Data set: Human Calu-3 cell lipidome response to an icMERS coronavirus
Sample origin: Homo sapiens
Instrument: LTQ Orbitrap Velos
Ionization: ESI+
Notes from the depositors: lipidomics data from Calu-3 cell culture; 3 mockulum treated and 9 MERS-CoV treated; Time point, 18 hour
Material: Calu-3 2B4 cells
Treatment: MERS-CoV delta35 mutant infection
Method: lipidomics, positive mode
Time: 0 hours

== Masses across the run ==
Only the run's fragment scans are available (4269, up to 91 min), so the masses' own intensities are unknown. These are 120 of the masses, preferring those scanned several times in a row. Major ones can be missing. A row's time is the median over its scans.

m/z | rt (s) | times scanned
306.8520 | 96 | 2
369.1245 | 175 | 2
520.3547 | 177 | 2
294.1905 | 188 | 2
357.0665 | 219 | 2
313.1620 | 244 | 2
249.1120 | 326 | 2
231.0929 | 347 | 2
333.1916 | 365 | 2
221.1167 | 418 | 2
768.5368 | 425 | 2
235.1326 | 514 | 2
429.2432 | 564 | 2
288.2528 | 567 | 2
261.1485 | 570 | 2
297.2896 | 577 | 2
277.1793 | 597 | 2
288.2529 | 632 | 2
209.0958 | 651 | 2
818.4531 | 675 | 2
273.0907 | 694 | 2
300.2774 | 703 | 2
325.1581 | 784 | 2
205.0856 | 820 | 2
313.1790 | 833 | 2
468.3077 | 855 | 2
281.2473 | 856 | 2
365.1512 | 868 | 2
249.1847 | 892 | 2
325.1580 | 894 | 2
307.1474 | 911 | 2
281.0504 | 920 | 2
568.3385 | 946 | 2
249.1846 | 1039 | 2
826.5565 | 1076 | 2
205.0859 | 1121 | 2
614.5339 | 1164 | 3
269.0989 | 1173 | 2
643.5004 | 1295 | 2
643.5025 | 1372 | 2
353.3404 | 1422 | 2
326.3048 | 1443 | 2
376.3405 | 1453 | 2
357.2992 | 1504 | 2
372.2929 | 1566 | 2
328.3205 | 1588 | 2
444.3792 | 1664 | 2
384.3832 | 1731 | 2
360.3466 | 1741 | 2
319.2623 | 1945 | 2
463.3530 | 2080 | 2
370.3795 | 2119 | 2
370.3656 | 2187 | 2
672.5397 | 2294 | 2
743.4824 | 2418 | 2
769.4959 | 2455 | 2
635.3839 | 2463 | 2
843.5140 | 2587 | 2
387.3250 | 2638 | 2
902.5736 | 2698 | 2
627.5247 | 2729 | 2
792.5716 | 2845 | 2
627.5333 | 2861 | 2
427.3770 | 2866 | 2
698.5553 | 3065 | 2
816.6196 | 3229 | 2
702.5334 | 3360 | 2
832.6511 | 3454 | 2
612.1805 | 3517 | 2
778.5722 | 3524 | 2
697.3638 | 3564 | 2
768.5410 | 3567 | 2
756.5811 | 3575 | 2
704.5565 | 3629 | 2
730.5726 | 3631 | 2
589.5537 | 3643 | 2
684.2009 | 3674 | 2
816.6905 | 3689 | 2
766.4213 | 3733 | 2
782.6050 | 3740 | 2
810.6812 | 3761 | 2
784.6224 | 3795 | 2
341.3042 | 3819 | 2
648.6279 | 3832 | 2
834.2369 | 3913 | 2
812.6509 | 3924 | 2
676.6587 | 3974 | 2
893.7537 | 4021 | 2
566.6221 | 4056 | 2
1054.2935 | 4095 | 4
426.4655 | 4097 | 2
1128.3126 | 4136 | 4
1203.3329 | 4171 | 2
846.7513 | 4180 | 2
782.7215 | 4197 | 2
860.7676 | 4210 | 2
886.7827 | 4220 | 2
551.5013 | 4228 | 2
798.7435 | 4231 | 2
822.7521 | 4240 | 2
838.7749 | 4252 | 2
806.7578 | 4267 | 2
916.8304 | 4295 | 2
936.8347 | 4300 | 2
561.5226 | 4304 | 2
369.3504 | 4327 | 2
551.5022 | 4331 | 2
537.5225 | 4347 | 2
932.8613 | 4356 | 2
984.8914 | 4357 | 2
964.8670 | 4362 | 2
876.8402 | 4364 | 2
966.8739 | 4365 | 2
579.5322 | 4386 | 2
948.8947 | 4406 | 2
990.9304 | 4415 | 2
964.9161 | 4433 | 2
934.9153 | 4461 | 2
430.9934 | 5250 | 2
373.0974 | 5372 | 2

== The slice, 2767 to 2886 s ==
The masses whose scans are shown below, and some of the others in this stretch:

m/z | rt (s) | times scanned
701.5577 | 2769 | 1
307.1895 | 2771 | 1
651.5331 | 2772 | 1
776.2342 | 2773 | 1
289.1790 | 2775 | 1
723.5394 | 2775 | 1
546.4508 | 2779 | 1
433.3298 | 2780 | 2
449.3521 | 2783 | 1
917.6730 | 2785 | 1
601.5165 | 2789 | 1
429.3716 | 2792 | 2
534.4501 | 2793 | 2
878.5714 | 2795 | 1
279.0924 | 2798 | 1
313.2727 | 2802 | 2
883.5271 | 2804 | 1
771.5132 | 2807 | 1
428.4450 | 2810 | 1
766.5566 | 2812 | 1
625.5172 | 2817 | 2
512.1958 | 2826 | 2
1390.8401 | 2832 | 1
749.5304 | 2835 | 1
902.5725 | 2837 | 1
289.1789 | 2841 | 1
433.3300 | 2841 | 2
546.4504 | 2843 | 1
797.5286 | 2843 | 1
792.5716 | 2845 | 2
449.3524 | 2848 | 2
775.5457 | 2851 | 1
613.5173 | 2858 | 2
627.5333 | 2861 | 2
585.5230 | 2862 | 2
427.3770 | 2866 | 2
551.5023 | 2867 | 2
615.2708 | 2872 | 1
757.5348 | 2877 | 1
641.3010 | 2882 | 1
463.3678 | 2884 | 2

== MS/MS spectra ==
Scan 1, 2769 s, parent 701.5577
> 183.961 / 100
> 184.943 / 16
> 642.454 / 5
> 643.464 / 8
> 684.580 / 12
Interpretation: Tentative composition C39H78N2O6P+. A better scan would help confirm this. Some main peaks are unassigned, so the spectrum may be mixed.

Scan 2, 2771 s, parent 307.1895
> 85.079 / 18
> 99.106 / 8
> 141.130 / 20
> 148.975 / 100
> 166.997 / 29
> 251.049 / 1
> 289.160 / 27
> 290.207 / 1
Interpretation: The ion is C18H27O4+. A better scan would help confirm this. Some main peaks are unassigned, so the spectrum may be mixed.

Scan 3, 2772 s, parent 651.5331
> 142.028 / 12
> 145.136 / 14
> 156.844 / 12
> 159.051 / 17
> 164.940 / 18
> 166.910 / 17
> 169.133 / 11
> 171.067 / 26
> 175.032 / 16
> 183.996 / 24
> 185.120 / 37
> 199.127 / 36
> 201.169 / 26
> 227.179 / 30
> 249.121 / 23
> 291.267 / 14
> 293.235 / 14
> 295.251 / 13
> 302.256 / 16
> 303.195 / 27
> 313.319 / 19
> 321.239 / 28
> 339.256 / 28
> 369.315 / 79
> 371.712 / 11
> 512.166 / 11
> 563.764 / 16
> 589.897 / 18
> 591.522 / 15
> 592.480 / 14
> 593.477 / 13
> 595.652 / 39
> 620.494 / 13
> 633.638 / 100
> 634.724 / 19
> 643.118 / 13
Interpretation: The ion is C43H71O4+. A better scan would help confirm this.

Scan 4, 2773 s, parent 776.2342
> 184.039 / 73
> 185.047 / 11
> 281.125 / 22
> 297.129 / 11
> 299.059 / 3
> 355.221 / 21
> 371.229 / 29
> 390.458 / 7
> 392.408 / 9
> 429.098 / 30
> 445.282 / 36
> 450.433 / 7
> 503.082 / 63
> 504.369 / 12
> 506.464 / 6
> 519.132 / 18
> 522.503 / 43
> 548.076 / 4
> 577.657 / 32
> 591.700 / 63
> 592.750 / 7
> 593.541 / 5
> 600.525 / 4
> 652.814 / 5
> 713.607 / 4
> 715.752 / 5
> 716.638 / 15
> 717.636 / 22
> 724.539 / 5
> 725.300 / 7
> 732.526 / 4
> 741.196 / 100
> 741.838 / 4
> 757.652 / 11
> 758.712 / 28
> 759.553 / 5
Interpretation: Likely siloxane background ion. A better scan would help confirm this.

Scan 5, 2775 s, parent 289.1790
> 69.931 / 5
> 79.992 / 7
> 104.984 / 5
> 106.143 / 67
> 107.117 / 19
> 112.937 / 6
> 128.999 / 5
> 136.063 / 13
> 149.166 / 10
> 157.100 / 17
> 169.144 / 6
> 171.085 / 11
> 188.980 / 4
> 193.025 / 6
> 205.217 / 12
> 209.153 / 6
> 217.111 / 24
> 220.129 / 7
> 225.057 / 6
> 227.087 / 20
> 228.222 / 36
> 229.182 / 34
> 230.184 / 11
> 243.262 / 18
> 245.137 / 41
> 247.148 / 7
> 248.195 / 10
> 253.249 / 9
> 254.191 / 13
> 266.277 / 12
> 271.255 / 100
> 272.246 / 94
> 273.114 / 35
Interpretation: Tentative composition C18H25O3+. A better scan would help confirm this. Some main peaks are unassigned, so the spectrum may be mixed.

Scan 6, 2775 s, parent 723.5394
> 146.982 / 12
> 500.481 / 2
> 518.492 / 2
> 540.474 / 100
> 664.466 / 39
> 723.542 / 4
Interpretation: Tentatively the lipid SM 34:2;O2 (C39H77N2O6P, [M+Na]+).
Assigned peaks: 146.982: C2H5NaO4P+; 540.474: C34H63NNaO2+; 664.466: C36H68NNaO6P+; 723.542: C39H77N2NaO6P+ (precursor)

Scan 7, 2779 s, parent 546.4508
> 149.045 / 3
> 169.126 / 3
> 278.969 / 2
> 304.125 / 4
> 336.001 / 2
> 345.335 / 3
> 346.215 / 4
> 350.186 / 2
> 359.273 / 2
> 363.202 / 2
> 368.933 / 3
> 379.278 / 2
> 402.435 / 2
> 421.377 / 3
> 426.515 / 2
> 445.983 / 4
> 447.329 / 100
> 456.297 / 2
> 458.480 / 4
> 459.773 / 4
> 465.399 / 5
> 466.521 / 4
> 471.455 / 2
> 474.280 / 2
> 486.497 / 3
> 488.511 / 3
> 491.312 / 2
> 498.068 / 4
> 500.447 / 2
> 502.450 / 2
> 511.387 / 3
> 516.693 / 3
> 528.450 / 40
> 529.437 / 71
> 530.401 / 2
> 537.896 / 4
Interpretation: Tentative composition C34H60NO4+. A better scan would help confirm this. Some main peaks are unassigned, so the spectrum may be mixed.

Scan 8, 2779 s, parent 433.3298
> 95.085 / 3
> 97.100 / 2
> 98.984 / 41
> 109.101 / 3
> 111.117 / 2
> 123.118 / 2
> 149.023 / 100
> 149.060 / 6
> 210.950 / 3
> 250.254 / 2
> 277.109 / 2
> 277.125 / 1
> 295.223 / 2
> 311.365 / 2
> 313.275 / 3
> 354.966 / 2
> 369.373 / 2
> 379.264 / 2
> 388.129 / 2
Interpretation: Tentative composition C27H45O4+.
Assigned peaks: 149.023: C8H5O3+; 149.060: C9H9O2+
Candidates for C27H44O4 [M+H]+, with the chance of each: 2-O-decyl 1-O-nonyl benzene-1,2-dicarboxylate, CCCCCCCCCCOC(=O)c1ccccc1C(=O)OCCCCCCCCC, p=0.16; not listed, p=0.84

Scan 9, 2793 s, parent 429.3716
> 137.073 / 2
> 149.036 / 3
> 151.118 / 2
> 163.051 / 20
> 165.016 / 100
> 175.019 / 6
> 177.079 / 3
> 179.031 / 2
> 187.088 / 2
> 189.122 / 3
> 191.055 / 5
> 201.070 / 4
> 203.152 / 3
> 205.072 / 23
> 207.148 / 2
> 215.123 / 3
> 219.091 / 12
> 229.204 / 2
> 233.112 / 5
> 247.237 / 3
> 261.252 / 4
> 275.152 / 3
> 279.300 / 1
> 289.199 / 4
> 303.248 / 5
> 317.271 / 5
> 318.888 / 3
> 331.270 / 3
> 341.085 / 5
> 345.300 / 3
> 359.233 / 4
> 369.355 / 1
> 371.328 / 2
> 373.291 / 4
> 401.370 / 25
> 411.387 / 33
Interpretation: The ion is C29H49O2+. A better scan would help confirm this. Some main peaks are unassigned, so the spectrum may be mixed.

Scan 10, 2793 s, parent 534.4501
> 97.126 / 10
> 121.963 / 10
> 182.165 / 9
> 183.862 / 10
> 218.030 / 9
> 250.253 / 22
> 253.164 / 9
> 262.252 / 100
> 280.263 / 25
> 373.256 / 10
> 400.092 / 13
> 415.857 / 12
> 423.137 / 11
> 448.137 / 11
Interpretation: Tentative formulas, best first: C33H60NO4+ 0.34. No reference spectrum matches.

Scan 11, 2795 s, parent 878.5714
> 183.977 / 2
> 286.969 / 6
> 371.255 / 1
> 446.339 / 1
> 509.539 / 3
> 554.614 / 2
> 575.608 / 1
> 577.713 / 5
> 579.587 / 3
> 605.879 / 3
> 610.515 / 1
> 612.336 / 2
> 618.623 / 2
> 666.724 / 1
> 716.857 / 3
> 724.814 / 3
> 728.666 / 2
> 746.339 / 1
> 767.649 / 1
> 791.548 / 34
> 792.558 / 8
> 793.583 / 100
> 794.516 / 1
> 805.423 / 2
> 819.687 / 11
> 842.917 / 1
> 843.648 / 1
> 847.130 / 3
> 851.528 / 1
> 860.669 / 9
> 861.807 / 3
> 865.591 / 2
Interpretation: Tentative composition C45H85NO13P+. Another ion of the same compound would help confirm this.

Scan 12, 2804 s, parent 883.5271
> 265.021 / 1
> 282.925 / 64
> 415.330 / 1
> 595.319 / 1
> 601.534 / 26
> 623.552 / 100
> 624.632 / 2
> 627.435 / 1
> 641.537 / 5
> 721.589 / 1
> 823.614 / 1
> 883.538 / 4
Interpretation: C45H81NaO13P+; most likely C45H81O13P as [M+Na]+. No structure assigned. Class: Glycerophospholipids. A better scan would help confirm this.
Assigned peaks: 601.534: C43H69O+; 883.538: C45H81NaO13P+ (precursor)

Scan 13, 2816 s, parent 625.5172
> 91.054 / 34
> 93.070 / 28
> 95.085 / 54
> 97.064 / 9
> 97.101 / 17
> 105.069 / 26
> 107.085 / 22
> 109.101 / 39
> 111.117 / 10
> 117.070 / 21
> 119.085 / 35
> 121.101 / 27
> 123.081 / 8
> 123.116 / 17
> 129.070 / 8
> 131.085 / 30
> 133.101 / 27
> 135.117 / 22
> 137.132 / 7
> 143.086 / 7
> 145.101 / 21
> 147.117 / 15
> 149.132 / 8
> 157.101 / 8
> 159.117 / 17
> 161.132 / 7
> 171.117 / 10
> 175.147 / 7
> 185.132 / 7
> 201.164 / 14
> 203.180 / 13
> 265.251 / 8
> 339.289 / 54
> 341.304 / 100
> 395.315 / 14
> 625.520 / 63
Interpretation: Tentative composition C41H69O4+.
Assigned peaks: 91.054: C7H7+; 93.070: C7H9+; 95.085: C7H11+; 97.064: C6H9O+; 97.101: C7H13+; 105.069: C8H9+; 107.085: C8H11+; 109.101: C8H13+; 111.117: C8H15+; 117.070: C9H9+; 119.085: C9H11+; 121.101: C9H13+; 123.081: C8H11O+; 123.116: C9H15+; 129.070: C10H9+; 131.085: C10H11+; 133.101: C10H13+; 135.117: C10H15+; 137.132: C10H17+; 143.086: C11H11+; 145.101: C11H13+; 147.117: C11H15+; 149.132: C11H17+; 157.101: C12H13+; 159.117: C12H15+; 161.132: C12H17+; 171.117: C13H15+; 175.147: C13H19+; 185.132: C14H17+; 201.164: C15H21+; 203.180: C15H23+; 265.251: C18H33O+; 339.289: C21H39O3+; 341.304: C21H41O3+; 395.315: C24H43O4+; 625.520: C41H69O4+ (precursor)

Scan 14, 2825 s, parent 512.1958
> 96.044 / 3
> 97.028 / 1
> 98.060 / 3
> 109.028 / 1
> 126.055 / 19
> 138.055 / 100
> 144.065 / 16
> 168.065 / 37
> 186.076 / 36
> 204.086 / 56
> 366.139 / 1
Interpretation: Tentatively globo-H, CC(=O)NC1C(O)OC(CO)C(O)C1OC1OC(CO)C(O)C(O)C1OC1OC(C)C(O)C(O)C1O or a related isomer (C20H35NO15, [M+H-H2O]+). Class: Organooxygen compounds.
Assigned peaks: 126.055: C6H8NO2+; 138.055: C7H8NO2+; 144.065: C6H10NO3+; 168.065: C8H10NO3+; 186.076: C8H12NO4+; 204.086: C8H14NO5+
Candidates for C20H35NO15 [M+H-H2O]+, with the chance of each: globo-H, CC(=O)NC1C(O)OC(CO)C(O)C1OC1OC(CO)C(O)C(O)C1OC1OC(C)C(O)C(O)C1O, p=0.31; Glycan Le-X Trisaccharide, CC(=O)NC1C(O)OC(CO)C(OC2OC(CO)C(O)C(O)C2O)C1OC1OC(C)C(O)C(O)C1O, p=0.08; Glycan Le-A Trisaccharide, CC(=O)NC1C(O)OC(CO)C(OC2OC(C)C(O)C(O)C2O)C1OC1OC(CO)C(O)C(O)C1O, p=0.06; not listed, p=0.55

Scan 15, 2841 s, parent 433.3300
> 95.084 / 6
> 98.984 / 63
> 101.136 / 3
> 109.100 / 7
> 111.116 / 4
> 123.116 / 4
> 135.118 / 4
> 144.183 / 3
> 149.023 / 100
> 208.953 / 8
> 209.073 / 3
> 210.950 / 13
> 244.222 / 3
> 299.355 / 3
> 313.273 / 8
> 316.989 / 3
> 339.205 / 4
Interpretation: Tentative composition C27H45O4+.
Assigned peaks: 95.084: C7H11+; 109.100: C8H13+; 149.023: C8H5O3+; 313.273: C19H37O3+
Candidates for C27H44O4 [M+H]+, with the chance of each: 2-O-decyl 1-O-nonyl benzene-1,2-dicarboxylate, CCCCCCCCCCOC(=O)c1ccccc1C(=O)OCCCCCCCCC, p=0.16; not listed, p=0.84

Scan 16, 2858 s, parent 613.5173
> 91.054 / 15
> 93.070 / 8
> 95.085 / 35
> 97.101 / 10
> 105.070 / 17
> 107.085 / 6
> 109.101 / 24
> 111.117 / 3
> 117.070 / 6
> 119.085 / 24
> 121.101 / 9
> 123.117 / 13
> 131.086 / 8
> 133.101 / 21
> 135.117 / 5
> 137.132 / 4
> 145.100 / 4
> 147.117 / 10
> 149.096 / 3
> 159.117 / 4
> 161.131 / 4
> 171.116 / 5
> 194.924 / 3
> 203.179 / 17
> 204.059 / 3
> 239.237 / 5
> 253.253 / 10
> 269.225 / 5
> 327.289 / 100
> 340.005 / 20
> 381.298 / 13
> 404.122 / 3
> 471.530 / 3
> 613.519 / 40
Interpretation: Tentative composition C40H69O4+.
Assigned peaks: 91.054: C7H7+; 93.070: C7H9+; 95.085: C7H11+; 97.101: C7H13+; 105.070: C8H9+; 107.085: C8H11+; 109.101: C8H13+; 117.070: C9H9+; 119.085: C9H11+; 121.101: C9H13+; 123.117: C9H15+; 131.086: C10H11+; 133.101: C10H13+; 135.117: C10H15+; 137.132: C10H17+; 145.100: C11H13+; 147.117: C11H15+; 171.116: C13H15+; 203.179: C15H23+; 239.237: C16H31O+; 253.253: C17H33O+; 269.225: C20H29+; 327.289: C20H39O3+; 381.298: C23H41O4+; 613.519: C40H69O4+ (precursor)

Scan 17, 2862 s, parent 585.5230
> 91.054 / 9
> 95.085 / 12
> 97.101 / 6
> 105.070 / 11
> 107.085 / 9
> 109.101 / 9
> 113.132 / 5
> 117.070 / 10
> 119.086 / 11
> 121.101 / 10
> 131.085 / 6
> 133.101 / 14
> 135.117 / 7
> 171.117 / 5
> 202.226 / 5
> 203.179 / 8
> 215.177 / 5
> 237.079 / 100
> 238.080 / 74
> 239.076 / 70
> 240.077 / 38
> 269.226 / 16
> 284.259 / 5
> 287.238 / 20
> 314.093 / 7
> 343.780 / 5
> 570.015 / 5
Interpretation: Tentative composition C39H69O3+. A better scan would help confirm this.

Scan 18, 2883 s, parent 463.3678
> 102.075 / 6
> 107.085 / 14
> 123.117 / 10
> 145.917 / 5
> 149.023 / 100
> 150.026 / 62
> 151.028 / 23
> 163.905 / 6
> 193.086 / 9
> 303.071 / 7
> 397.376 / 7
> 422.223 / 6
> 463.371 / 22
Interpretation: Low-mass fragments fit 123.117 C9H15+, 107.085 C8H11+. No confident formula. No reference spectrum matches.

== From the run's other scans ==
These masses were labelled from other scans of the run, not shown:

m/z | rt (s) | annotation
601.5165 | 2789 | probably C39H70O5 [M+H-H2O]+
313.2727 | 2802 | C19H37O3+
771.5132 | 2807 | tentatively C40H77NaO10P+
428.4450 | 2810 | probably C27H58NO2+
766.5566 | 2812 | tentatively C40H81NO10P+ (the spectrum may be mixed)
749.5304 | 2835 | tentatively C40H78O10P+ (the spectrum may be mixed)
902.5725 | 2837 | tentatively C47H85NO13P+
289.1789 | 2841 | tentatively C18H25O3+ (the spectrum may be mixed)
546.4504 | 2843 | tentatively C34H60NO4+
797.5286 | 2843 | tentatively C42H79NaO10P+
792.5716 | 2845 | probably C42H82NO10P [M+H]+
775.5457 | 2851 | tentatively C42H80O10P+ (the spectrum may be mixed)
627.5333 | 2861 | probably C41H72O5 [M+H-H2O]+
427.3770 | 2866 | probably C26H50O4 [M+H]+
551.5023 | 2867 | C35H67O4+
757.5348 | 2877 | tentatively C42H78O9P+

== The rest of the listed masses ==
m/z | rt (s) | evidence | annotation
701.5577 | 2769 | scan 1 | tentatively C39H78N2O6P+ (the spectrum may be mixed)
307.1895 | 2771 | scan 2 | probably C18H27O4+ (the spectrum may be mixed)
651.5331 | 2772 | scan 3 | probably C43H71O4+
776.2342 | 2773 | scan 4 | probably a siloxane background ion
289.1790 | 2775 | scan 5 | tentatively C18H25O3+ (the spectrum may be mixed)
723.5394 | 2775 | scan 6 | tentatively SM 34:2;O2, C39H77N2O6P [M+Na]+
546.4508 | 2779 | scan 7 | tentatively C34H60NO4+ (the spectrum may be mixed)
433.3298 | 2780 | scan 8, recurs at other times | tentatively C27H45O4+ (perhaps background, or a peak's tail)
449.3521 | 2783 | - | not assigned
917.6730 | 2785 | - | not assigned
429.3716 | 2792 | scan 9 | probably C29H49O2+ (the spectrum may be mixed)
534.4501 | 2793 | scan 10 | not assigned
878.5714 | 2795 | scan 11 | tentatively C45H85NO13P+
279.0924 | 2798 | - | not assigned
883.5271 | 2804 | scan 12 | probably C45H81O13P [M+Na]+
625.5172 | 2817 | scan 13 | tentatively C41H69O4+
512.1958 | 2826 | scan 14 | tentatively globo-H or an isomer, C20H35NO15 [M+H-H2O]+
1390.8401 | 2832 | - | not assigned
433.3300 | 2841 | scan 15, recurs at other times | tentatively C27H45O4+ (perhaps background, or a peak's tail)
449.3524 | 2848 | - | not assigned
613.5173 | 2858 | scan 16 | tentatively C40H69O4+
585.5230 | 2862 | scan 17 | tentatively C39H69O3+
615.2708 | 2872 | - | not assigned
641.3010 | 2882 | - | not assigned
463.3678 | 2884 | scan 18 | not assigned